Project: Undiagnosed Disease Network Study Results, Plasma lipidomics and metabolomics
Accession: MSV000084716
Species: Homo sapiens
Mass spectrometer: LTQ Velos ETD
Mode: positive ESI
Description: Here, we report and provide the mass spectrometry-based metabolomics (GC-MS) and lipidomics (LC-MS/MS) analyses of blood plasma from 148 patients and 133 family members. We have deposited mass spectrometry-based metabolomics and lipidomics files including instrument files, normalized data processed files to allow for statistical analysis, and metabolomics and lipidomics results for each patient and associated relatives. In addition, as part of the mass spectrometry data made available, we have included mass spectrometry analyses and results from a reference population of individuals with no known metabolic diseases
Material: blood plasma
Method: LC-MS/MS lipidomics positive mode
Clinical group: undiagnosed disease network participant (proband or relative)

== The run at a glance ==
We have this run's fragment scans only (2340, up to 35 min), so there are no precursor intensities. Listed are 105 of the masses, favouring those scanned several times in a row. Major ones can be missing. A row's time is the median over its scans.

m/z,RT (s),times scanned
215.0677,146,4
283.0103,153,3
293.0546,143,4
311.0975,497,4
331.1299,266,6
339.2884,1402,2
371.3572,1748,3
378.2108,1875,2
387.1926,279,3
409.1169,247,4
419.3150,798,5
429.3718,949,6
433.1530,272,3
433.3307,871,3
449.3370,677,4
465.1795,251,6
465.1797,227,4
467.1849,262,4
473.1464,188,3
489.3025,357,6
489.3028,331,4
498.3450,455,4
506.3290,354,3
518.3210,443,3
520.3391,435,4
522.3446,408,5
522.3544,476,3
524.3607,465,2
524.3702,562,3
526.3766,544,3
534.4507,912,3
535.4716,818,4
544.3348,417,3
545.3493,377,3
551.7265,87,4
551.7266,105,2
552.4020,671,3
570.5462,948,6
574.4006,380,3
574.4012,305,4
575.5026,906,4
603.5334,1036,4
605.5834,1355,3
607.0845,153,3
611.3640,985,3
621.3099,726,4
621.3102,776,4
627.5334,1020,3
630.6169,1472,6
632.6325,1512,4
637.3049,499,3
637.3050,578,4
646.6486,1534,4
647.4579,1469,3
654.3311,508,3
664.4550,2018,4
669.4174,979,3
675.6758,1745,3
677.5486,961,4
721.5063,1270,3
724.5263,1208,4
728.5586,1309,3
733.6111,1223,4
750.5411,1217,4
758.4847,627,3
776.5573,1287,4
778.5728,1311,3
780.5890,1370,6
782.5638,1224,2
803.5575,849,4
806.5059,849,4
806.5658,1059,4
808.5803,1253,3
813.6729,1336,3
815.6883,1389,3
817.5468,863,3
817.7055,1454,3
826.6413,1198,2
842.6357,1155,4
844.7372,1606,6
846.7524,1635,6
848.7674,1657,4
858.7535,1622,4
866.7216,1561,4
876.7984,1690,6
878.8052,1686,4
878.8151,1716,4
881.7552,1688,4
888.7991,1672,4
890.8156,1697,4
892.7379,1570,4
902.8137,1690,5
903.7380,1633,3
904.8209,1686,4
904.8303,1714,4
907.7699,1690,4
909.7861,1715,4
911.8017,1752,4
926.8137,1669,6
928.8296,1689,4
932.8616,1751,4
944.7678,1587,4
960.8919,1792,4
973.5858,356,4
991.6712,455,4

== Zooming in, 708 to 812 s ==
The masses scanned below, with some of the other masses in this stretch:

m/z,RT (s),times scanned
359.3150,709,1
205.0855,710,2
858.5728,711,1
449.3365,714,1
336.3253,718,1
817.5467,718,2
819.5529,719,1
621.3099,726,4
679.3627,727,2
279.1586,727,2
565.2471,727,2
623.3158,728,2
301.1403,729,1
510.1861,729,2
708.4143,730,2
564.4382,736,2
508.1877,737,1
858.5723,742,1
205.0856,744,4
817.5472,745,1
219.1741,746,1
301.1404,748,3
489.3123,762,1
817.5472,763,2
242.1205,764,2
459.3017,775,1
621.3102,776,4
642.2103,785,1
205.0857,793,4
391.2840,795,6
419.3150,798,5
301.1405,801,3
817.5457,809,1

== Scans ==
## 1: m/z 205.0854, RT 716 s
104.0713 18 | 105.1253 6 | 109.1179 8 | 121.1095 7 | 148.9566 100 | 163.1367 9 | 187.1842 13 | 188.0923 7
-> Best ion formula, uncertain: C12H13O3+. A better scan would help confirm this. Some main peaks are unassigned, so the spectrum may be mixed.

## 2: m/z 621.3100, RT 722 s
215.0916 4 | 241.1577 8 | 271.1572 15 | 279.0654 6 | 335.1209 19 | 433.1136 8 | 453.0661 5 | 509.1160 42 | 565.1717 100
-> The ion is C33H51O7P2+. A better scan would help confirm this. Some main peaks are unassigned, so the spectrum may be mixed.

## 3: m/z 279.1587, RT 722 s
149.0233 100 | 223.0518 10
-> Tentatively Dibutyl phthalate, CCCCOC(=O)c1ccccc1C(=O)OCCCC or a related isomer (C16H22O4, [M+H]+).
Assigned peaks:
149.0233 C8H5O3+

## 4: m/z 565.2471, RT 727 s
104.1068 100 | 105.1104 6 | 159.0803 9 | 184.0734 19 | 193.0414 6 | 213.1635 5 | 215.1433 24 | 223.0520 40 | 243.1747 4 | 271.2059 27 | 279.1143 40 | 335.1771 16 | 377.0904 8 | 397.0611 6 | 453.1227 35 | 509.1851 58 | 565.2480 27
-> Best ion formula, uncertain: C29H43O7P2+.
Assigned peaks:
159.0803 C11H11O+
213.1635 C16H21+
215.1433 C15H19O+
223.0520 C11H12O3P+
243.1747 C17H23O+
271.2059 C19H27O+
279.1143 C15H20O3P+
335.1771 C19H28O3P+
377.0904 C15H23O7P2+
397.0611 C17H19O7P2+
453.1227 C21H27O7P2+
509.1851 C25H35O7P2+ loss of C4H8
565.2480 C29H43O7P2+ precursor

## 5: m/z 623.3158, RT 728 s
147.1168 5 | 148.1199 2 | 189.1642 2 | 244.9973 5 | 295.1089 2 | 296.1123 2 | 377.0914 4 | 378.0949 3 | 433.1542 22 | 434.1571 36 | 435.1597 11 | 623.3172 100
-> Best ion formula, uncertain: C33H51O7P2+. What was isolated is the M+2 isotope of that ion.

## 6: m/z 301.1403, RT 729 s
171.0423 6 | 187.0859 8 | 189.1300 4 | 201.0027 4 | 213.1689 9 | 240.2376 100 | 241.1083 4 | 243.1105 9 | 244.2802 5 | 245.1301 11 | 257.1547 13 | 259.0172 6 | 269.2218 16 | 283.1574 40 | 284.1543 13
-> The ion is C16H22NaO4+. A better scan would help confirm this.

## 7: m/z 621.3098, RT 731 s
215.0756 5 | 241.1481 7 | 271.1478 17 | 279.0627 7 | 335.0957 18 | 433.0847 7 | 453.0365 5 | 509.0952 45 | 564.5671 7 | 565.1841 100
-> The ion is C33H51O7P2+. A better scan would help confirm this. Some main peaks are unassigned, so the spectrum may be mixed.

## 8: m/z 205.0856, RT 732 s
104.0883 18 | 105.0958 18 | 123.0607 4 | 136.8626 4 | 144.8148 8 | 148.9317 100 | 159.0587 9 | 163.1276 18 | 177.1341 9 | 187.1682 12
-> Best ion formula, uncertain: C12H13O3+. A better scan would help confirm this. Some main peaks are unassigned, so the spectrum may be mixed.

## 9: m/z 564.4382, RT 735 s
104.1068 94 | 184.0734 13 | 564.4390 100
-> Ion C30H63NO6P+, likely [M+H]+ of C30H62NO6P; structure open. Class: Glycerophospholipids.
Assigned peaks:
104.1068 C5H14NO+
184.0734 C5H15NO4P+
564.4390 C30H63NO6P+ precursor

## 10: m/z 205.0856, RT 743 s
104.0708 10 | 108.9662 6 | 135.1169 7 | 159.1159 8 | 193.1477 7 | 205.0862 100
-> Best ion formula, uncertain: C12H13O3+. A better scan would help confirm this.

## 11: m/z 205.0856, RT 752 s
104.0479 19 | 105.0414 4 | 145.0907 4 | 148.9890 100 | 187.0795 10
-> The ion is C12H13O3+. A better scan would help confirm this. Some main peaks are unassigned, so the spectrum may be mixed.

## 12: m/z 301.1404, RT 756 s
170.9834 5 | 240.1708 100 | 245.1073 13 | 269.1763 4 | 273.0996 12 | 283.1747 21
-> Best ion formula, uncertain: C16H22NaO4+. A better scan would help confirm this.

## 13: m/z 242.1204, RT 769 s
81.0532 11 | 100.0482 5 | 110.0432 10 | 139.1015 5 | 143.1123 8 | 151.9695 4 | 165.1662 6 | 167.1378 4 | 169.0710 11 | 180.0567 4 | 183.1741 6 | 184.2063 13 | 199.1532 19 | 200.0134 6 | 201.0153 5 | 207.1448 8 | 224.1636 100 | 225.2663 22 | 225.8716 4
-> Best ion formula, uncertain: C12H20NO2S+. A better scan would help confirm this. Some main peaks are unassigned, so the spectrum may be mixed.

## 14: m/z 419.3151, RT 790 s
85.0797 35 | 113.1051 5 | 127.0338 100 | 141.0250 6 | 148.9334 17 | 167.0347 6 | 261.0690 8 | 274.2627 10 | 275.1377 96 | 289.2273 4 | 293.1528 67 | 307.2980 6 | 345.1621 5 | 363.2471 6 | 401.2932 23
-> The ion is C26H43O4+. A better scan would help confirm this. Some main peaks are unassigned, so the spectrum may be mixed.

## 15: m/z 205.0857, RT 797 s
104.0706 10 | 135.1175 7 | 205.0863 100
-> The ion is C12H13O3+. A better scan would help confirm this.

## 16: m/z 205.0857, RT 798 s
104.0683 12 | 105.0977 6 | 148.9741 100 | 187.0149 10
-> The ion is C12H13O3+. A better scan would help confirm this. Some main peaks are unassigned, so the spectrum may be mixed.

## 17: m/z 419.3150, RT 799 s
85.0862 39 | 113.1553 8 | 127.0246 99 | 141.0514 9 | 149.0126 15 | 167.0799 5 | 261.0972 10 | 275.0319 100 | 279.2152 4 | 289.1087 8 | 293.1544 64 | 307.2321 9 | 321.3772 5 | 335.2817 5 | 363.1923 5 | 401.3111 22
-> Best ion formula, uncertain: C26H43O4+. Some main peaks are unassigned, so the spectrum may be mixed.

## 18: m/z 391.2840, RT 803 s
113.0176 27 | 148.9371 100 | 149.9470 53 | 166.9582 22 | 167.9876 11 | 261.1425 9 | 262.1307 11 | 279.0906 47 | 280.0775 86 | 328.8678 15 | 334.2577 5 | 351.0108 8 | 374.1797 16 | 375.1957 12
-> Best ion formula, uncertain: C24H39O4+. A better scan would help confirm this. Some main peaks are unassigned, so the spectrum may be mixed.

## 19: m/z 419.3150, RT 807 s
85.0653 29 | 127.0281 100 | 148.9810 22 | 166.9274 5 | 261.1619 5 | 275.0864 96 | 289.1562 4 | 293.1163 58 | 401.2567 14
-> The ion is C26H43O4+. A better scan would help confirm this. Some main peaks are unassigned, so the spectrum may be mixed.

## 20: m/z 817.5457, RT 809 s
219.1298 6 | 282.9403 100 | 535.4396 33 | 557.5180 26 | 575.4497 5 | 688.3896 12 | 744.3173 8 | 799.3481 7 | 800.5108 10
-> Best ion formula, uncertain: C48H73N4O7+. Another ion of the same compound would help confirm this. Some main peaks are unassigned, so the spectrum may be mixed.

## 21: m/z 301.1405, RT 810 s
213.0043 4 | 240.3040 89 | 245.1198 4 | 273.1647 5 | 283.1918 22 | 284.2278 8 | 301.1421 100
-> The ion is C16H22NaO4+. Another ion of the same compound would help confirm this.

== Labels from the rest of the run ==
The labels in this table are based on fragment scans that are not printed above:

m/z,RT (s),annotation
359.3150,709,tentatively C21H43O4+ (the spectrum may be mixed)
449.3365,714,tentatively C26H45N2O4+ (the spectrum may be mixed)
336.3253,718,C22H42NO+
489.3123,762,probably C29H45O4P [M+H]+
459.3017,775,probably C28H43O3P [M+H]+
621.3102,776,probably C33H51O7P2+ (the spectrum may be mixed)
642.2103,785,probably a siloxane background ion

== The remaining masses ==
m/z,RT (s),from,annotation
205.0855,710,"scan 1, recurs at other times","tentatively C12H13O3+ (the spectrum may be mixed) (perhaps background, or a peak's tail)"
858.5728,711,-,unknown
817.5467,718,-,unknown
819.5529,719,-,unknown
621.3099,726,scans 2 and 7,probably C33H51O7P2+ (the spectrum may be mixed)
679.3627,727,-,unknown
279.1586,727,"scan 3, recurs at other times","tentatively Dibutyl phthalate or an isomer, C16H22O4 [M+H]+, usually a lab contaminant (perhaps background, or a peak's tail)"
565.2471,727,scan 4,tentatively C29H43O7P2+
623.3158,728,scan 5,perhaps an isotope peak of C33H51O7P2+
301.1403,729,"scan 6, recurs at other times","probably C16H22NaO4+ (perhaps background, or a peak's tail)"
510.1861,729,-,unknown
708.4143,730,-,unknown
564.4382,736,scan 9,probably C30H62NO6P [M+H]+
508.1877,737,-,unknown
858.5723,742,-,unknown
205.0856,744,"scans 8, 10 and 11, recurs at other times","tentatively C12H13O3+ (the spectrum may be mixed) (perhaps background, or a peak's tail)"
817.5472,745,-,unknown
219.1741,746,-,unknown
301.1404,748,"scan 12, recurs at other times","tentatively C16H22NaO4+ (perhaps background, or a peak's tail)"
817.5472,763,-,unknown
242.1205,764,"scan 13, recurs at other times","tentatively C12H20NO2S+ (the spectrum may be mixed) (perhaps background, or a peak's tail)"
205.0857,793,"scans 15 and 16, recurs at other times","probably C12H13O3+ (perhaps background, or a peak's tail)"
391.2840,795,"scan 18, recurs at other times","tentatively C24H39O4+ (the spectrum may be mixed) (perhaps background, or a peak's tail)"
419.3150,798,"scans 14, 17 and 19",probably C26H43O4+ (the spectrum may be mixed)
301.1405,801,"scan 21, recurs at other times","probably C16H22NaO4+ (perhaps background, or a peak's tail)"
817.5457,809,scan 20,tentatively C48H73N4O7+ (the spectrum may be mixed)